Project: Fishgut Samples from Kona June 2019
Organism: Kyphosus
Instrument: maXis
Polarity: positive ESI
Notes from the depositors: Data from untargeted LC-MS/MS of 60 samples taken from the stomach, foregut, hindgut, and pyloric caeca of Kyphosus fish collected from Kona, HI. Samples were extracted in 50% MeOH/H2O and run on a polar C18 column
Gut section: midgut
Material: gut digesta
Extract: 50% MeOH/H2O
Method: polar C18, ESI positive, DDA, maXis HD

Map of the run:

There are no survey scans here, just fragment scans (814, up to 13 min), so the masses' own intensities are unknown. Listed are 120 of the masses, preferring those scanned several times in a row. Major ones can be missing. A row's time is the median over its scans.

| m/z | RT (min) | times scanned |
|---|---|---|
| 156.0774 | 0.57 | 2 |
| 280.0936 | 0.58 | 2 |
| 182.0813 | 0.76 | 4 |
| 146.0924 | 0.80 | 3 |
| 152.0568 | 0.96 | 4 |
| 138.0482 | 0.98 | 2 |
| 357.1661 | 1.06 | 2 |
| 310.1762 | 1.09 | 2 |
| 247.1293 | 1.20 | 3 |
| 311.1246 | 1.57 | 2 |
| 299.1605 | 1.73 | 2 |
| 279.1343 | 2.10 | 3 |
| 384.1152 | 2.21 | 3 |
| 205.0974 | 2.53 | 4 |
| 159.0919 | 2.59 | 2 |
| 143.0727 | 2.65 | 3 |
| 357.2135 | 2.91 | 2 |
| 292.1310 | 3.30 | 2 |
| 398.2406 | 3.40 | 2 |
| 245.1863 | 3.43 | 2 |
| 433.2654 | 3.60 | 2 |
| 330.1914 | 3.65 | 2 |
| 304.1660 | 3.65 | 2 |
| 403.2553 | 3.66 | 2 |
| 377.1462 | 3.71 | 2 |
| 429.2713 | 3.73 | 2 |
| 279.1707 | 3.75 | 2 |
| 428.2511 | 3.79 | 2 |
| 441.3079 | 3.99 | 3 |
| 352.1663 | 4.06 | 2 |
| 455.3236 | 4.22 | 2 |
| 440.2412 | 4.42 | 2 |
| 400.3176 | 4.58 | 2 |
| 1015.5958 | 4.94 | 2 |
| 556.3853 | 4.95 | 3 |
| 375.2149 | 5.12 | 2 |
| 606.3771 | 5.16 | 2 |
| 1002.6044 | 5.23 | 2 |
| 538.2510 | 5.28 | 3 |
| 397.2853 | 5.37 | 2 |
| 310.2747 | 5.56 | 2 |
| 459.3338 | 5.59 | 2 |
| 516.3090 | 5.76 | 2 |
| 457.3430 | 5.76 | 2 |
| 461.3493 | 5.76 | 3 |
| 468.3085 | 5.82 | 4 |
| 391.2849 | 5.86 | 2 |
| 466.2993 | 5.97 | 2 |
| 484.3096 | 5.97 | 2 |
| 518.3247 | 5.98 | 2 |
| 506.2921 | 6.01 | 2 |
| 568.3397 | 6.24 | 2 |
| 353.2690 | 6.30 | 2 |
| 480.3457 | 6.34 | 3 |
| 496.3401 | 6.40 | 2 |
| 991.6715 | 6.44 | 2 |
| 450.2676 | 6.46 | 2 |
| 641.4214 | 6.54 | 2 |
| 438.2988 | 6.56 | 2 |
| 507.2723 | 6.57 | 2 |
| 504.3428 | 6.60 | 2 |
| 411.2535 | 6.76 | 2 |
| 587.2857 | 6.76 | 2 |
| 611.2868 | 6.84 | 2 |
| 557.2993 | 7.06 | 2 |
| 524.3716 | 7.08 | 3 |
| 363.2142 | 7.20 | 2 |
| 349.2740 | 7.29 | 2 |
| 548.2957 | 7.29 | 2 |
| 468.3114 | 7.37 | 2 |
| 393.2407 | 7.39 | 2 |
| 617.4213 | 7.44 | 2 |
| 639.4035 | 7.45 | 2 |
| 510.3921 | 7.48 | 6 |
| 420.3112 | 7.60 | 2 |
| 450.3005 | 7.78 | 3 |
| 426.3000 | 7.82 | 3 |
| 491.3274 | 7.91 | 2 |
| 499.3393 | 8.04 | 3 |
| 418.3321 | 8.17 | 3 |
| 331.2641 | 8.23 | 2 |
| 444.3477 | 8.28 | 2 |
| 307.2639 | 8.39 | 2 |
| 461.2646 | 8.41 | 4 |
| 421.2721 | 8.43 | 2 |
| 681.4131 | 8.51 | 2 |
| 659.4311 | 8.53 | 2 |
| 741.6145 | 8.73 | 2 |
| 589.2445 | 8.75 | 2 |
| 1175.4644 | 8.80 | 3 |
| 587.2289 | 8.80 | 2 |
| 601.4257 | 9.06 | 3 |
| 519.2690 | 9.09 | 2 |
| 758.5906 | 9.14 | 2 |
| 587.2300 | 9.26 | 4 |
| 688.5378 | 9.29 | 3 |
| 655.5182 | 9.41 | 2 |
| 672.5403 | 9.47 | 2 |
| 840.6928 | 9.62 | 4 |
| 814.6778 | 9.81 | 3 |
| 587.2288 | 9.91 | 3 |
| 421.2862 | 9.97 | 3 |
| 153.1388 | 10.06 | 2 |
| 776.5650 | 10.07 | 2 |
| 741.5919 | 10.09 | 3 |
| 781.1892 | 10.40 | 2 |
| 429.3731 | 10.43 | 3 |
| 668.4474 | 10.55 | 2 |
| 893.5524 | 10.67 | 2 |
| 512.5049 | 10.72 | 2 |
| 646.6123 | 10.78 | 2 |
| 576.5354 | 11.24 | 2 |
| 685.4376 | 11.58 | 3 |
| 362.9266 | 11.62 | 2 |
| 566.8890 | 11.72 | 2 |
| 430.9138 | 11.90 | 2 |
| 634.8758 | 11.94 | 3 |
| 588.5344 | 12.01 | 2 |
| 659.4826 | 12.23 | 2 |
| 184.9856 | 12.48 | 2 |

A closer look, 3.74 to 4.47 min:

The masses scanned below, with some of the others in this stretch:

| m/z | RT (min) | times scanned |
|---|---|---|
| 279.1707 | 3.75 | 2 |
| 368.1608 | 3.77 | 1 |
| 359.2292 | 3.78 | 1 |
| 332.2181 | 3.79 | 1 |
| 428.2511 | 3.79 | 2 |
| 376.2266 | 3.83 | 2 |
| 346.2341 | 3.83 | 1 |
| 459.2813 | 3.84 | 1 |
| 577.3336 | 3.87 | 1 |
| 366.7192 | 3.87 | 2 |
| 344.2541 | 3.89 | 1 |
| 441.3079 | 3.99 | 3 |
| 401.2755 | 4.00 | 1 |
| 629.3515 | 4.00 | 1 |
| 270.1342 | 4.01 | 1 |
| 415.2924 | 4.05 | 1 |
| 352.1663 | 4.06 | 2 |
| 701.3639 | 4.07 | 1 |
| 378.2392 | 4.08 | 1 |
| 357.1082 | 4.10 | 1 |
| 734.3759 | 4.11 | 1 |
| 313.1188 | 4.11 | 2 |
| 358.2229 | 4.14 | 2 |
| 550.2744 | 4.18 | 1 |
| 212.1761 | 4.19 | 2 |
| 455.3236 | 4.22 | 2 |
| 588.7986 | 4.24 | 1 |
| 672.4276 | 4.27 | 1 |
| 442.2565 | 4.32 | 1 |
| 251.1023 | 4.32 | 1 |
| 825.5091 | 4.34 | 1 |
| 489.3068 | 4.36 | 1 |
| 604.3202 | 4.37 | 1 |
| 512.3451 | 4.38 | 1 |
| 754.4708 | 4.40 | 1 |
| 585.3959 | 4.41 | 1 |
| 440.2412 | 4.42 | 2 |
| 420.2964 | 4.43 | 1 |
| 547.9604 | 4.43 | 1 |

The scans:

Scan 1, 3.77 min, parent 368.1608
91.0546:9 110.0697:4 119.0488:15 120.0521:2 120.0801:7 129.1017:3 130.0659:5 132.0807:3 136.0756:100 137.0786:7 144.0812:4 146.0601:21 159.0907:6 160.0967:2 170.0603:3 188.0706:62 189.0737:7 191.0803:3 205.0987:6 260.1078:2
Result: [M+H]+ of C20H21N3O4; probably YW dipeptide, NC(Cc1ccc(O)cc1)C(=O)NC(Cc1c[nH]c2ccccc12)C(=O)O or a near isomer. (p = 0.73).
Peak formulas, by exact mass: 91.0546: C7H7+ | 119.0488: C8H7O+ | 120.0801: C8H10N+ | 130.0659: C9H8N+ | 136.0756: C8H10NO+ | 144.0812: C10H10N+ | 146.0601: C9H8NO+ | 159.0907: C10H11N2+ | 188.0706: C11H10NO2+

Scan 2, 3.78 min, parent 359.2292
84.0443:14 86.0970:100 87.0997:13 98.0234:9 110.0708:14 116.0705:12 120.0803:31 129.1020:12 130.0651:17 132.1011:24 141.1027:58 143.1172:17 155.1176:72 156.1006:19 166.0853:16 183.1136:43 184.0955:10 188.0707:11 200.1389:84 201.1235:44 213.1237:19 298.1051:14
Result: [M+H]+ of C16H30N4O5; a weak lead is Asn-Ile-Leu, CCC(C)C(NC(=O)C(N)CC(N)=O)C(=O)NC(CC(C)C)C(=O)O or something close to it. (p = 0.52). Class: Polypeptides.
Peak formulas, by exact mass: 84.0443: C4H6NO+ | 86.0970: C5H12N+ | 98.0234: C4H4NO2+ | 110.0708: C5H8N3+ | 116.0705: C5H10NO2+ | 120.0803: C8H10N+ | 129.1020: C6H13N2O+ | 130.0651: C9H8N+ | 132.1011: C6H14NO2+ | 141.1027: C7H13N2O+ | 143.1172: C7H15N2O+ | 155.1176: C8H15N2O+ | 166.0853: C7H10N4O+• | 183.1136: C9H15N2O2+ | 188.0707: C11H10NO2+ | 200.1389: C9H18N3O2+ | 201.1235: C9H17N2O3+ | 213.1237: C10H17N2O3+

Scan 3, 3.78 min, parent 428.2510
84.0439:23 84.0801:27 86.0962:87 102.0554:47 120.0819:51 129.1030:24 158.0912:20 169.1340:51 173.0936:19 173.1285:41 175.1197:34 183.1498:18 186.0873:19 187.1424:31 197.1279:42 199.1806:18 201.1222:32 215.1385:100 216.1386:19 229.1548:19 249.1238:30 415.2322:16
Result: Small ions: 173.1285 C8H17N2O2+, 169.1340 C9H17N2O+, 102.0554 C4H8NO2+, 86.0962 C5H12N+, 84.0439 C4H6NO+. Tentative formulas, best first: C19H34N5O6+ 0.12. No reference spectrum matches.

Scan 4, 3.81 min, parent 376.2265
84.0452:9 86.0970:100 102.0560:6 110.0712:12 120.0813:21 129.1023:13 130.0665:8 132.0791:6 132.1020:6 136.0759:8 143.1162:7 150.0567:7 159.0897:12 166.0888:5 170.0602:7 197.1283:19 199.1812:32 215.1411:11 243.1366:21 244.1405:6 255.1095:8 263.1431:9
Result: Small ions: 136.0759 C8H10NO+, 132.1020 C6H14NO2+, 129.1023 C6H13N2O+, 120.0813 C8H10N+, 110.0712 C5H8N3+, 86.0970 C5H12N+. Tentative formulas, best first: C17H34N3O4S+ 0.10. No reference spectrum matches.

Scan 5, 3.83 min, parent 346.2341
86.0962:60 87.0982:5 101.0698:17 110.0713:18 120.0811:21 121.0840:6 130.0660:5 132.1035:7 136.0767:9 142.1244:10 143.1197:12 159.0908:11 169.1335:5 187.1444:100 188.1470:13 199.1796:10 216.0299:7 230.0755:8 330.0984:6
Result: Likely formula C16H31N3O5 ([M+H]+, ion C16H32N3O5+). A better scan would help confirm this. (p = 0.93).
Peak formulas, by exact mass: 86.0962: C5H12N+ | 110.0713: C5H8N3+ | 120.0811: C8H10N+ | 130.0660: C9H8N+ | 136.0767: C8H10NO+ | 159.0908: C10H11N2+ | 169.1335: C9H17N2O+ | 187.1444: C9H19N2O2+ | 199.1796: C11H23N2O+

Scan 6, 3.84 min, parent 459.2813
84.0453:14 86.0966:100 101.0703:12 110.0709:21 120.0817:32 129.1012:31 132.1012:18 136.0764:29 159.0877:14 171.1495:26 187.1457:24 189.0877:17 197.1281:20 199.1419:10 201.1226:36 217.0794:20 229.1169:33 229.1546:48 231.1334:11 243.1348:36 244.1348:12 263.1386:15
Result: Likely formula C21H38N4O7 ([M+H]+, ion C21H39N4O7+). A better scan would help confirm this. (p = 0.81).
Peak formulas, by exact mass: 84.0453: C4H6NO+ | 86.0966: C5H12N+ | 101.0703: C4H9N2O+ | 110.0709: C5H8N3+ | 120.0817: C8H10N+ | 132.1012: C6H14NO2+ | 136.0764: C8H10NO+ | 159.0877: C5H11N4O2+ | 171.1495: C9H19N2O+ | 189.0877: C7H13N2O4+ | 197.1281: C10H17N2O2+ | 201.1226: C9H17N2O3+ | 229.1546: C11H21N2O3+ | 231.1334: C10H19N2O4+ | 243.1348: C11H19N2O4+

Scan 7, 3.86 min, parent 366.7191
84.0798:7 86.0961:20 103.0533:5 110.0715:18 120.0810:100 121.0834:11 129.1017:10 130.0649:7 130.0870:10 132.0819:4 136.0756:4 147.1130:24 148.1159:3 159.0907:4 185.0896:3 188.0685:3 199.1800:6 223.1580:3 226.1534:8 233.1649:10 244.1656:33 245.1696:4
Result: Small ions: 147.1130 C6H15N2O2+, 130.0649 C9H8N+, 120.0810 C8H10N+, 110.0715 C5H8N3+, 86.0961 C5H12N+. No formula scored well. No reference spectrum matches.

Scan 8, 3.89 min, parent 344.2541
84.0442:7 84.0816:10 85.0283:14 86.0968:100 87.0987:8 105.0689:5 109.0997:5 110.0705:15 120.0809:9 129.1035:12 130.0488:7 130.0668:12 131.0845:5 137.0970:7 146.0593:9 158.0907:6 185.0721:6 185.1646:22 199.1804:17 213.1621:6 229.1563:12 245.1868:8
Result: Likely formula C17H33N3O4 ([M+H]+, ion C17H34N3O4+). (p = 0.77).
Peak formulas, by exact mass: 84.0442: C4H6NO+ | 84.0816: C5H10N+ | 85.0283: C4H5O2+ | 86.0968: C5H12N+ | 105.0689: C8H9+ | 110.0705: C5H8N3+ | 120.0809: C8H10N+ | 137.0970: C9H13O+ | 146.0593: C9H8NO+ | 185.1646: C10H21N2O+ | 199.1804: C11H23N2O+ | 245.1868: C12H25N2O3+ (C5H9NO lost)
Ranked candidates for C17H33N3O4 [M+H]+: 0.21 Ile-Ile-Val, CCC(C)C(N)C(=O)NC(C(=O)NC(C(=O)O)C(C)C)C(C)CC | 0.05 Leu-Val-Ile, CCC(C)C(NC(=O)C(NC(=O)C(N)CC(C)C)C(C)C)C(=O)O | 0.05 Leu-Ile-Val, CCC(C)C(NC(=O)C(N)CC(C)C)C(=O)NC(C(=O)O)C(C)C | 0.04 Ile-Val-Ile, CCC(C)C(N)C(=O)NC(C(=O)NC(C(=O)O)C(C)CC)C(C)C | 0.65 none of these

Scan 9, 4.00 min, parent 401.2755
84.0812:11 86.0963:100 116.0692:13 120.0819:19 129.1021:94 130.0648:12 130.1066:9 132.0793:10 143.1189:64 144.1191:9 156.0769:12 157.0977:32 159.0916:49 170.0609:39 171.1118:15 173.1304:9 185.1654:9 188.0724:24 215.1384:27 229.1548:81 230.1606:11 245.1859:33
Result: Likely formula C19H36N4O5 ([M+H]+, ion C19H37N4O5+). (p = 0.90).
Peak formulas, by exact mass: 84.0812: C5H10N+ | 86.0963: C5H12N+ | 129.1021: C6H13N2O+ | 130.0648: C9H8N+ | 143.1189: C7H15N2O+ | 156.0769: C6H10N3O2+ | 157.0977: C7H13N2O2+ | 159.0916: C10H11N2+ | 170.0609: C11H8NO+ | 171.1118: C8H15N2O2+ | 185.1654: C10H21N2O+ | 215.1384: C10H19N2O3+ | 229.1548: C11H21N2O3+ | 245.1859: C12H25N2O3+

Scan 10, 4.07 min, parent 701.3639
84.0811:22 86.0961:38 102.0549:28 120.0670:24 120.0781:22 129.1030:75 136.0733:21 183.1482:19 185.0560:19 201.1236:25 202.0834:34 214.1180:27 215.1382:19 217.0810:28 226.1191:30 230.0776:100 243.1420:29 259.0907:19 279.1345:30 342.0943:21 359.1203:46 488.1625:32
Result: Small ions: 102.0549 C4H8NO2+, 86.0961 C5H12N+, 84.0811 C5H10N+. No formula scored well. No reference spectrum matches.

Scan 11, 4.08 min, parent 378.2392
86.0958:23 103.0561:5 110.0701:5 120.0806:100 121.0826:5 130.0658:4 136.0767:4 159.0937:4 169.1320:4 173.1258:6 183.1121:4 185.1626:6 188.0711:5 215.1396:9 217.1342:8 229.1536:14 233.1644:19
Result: [M+H]+ of C20H31N3O4; a weak lead is Phe-Leu-Val, CC(C)CC(NC(=O)C(N)Cc1ccccc1)C(=O)NC(C(=O)O)C(C)C or something close to it. (p = 0.52).
Peak formulas, by exact mass: 86.0958: C5H12N+ | 120.0806: C8H10N+ | 130.0658: C9H8N+ | 136.0767: C8H10NO+ | 183.1121: C9H15N2O2+ | 188.0711: C11H10NO2+ | 215.1396: C10H19N2O3+ | 217.1342: C13H17N2O+ | 233.1644: C14H21N2O+

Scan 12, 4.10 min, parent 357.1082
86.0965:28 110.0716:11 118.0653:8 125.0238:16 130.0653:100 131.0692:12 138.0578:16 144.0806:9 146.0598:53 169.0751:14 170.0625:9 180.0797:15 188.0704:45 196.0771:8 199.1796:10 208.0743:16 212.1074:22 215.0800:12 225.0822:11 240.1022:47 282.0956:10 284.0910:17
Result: Likely formula C18H16N2O6 ([M+H]+, ion C18H17N2O6+). (p = 0.80).
Peak formulas, by exact mass: 118.0653: C8H8N+ | 125.0238: C6H5O3+ | 130.0653: C9H8N+ | 144.0806: C10H10N+ | 146.0598: C9H8NO+ | 169.0751: C11H9N2+ | 188.0704: C11H10NO2+ | 212.1074: C14H14NO+ | 240.1022: C15H14NO2+ | 284.0910: C16H14NO4+ (C2H3NO2 lost)

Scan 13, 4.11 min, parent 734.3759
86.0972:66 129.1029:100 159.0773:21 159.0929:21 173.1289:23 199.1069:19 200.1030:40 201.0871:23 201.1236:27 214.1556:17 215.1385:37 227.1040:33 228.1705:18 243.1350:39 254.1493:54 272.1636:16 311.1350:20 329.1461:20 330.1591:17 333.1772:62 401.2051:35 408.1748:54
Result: Small ions: 173.1289 C8H17N2O2+. No formula scored well. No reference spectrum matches.

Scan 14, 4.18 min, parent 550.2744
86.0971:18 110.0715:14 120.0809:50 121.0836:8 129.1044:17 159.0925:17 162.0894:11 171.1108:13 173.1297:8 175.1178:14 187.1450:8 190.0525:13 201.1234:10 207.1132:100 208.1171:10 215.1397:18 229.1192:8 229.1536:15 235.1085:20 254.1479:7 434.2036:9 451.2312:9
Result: Small ions: 120.0809 C8H10N+, 110.0715 C5H8N3+. No formula scored well. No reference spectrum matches.

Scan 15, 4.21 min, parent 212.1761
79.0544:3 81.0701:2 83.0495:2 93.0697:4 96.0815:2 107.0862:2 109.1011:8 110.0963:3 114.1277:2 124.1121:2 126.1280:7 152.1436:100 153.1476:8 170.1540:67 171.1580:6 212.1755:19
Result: Likely formula C11H21N3O ([M+H]+, ion C11H22N3O+). (p = 0.76).
Peak formulas, by exact mass: 93.0697: C7H9+ | 109.1011: C8H13+ | 126.1280: C8H16N+ (C3H6N2O lost) | 152.1436: C10H18N+ (CH4N2O lost) | 170.1540: C10H20NO+ (CH2N2 lost) | 212.1755: precursor
Ranked candidates for C11H21N3O [M+H]+: 0.41 6-epi-monanchorin, CCCCCC1OC2CCC1NC(=N)N2 | 0.13 5-pentyl-9-oxa-2,4-diazabicyclo[4.2.1]non-2-en-3-amine, CCCCCC1N=C(N)NC2CCC1O2 | 0.46 none of these

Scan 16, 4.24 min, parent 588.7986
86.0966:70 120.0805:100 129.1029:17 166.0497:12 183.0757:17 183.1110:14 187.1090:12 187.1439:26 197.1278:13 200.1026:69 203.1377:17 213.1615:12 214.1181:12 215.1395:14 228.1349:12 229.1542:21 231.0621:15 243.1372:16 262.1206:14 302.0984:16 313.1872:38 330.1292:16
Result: Small ions: 129.1029 C6H13N2O+, 120.0805 C8H10N+, 86.0966 C5H12N+. No formula scored well. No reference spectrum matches.

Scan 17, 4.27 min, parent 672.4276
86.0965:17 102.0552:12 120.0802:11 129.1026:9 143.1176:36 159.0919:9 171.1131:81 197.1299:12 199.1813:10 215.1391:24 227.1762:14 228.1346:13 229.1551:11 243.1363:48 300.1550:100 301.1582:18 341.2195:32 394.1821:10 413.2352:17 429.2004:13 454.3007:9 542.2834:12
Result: Small ions: 171.1131 C8H15N2O2+, 159.0919 C10H11N2+, 143.1176 C7H15N2O+, 129.1026 C6H13N2O+, 120.0802 C8H10N+, 102.0552 C4H8NO2+, 86.0965 C5H12N+. No formula scored well. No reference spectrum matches.

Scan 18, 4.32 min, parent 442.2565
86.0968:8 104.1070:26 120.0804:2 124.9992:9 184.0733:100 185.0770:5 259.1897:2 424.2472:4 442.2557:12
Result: A weak lead: LPC 11:0;O, C19H40NO8P, [M+H]+. (p = 0.62).
Peak formulas, by exact mass: 86.0968: C5H12N+ | 104.1070: C5H14NO+ | 124.9992: C2H6O4P+ | 184.0733: C5H15NO4P+ | 442.2557: precursor

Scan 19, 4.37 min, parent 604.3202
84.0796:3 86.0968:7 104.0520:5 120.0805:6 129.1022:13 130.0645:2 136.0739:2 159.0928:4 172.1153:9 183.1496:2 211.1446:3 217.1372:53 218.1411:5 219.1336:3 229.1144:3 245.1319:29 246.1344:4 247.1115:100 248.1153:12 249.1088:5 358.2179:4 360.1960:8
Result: Small ions: 129.1022 C6H13N2O+, 120.0805 C8H10N+, 86.0968 C5H12N+. No formula scored well. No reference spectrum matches.

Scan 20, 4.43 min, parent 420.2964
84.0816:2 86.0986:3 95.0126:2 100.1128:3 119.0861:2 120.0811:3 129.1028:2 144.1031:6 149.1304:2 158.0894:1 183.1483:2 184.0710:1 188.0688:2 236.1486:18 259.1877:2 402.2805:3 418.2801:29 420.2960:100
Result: Tentative formulas, best first: C21H42NO7+ 0.57. Under C21H42NO7+: assigned ions: 236.1486 C10H22NO5+, 119.0861 C9H11+, 95.0126 C5H3O2+. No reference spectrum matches.

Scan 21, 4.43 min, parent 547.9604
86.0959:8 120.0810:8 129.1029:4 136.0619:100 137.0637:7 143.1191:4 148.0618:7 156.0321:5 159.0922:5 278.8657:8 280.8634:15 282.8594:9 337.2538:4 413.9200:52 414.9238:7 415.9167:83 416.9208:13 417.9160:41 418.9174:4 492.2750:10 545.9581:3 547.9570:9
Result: Likely inorganic or metal-containing ion. (p = 0.80)

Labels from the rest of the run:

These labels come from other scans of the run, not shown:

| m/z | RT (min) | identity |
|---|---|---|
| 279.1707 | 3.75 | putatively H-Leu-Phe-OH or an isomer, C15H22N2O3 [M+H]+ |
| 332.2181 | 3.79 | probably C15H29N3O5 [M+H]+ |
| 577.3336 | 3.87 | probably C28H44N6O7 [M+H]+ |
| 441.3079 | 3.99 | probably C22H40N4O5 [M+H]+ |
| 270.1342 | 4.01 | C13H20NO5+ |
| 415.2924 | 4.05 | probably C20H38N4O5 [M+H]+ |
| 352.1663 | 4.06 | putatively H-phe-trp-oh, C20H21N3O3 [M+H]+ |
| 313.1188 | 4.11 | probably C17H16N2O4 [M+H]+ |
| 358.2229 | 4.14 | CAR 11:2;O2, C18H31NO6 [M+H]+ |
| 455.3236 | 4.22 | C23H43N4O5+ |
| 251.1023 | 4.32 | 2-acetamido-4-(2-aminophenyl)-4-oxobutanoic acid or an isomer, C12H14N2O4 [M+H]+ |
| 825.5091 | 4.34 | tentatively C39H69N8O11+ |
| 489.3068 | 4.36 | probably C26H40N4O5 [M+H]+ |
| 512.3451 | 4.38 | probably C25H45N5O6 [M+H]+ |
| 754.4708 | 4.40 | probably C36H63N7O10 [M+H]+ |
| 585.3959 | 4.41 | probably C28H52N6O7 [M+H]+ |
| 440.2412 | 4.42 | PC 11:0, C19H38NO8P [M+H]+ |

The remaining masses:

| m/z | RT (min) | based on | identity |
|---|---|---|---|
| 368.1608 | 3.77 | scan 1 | likely YW dipeptide or an isomer, C20H21N3O4 [M+H]+ |
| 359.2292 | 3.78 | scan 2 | tentatively Asn-Ile-Leu or an isomer, C16H30N4O5 [M+H]+ |
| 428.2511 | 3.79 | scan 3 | no label |
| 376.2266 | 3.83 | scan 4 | no label |
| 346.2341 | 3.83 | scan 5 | probably C16H31N3O5 [M+H]+ |
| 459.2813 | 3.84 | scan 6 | probably C21H38N4O7 [M+H]+ |
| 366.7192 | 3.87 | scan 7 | no label |
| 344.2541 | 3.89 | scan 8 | probably C17H33N3O4 [M+H]+ |
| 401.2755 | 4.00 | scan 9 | probably C19H36N4O5 [M+H]+ |
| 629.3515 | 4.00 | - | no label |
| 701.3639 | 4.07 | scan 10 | no label |
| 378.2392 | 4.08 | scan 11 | tentatively Phe-Leu-Val or an isomer, C20H31N3O4 [M+H]+ |
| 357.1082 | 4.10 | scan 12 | probably C18H16N2O6 [M+H]+ |
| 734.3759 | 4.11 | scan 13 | no label |
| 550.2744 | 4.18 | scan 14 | no label |
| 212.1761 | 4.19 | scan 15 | probably C11H21N3O [M+H]+ |
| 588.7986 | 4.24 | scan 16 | no label |
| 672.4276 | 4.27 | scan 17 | no label |
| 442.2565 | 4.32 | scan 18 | tentatively LPC 11:0;O, C19H40NO8P [M+H]+ |
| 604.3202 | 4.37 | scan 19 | no label |
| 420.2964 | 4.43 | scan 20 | no label |
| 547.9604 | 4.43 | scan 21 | probably an inorganic or metal-containing ion |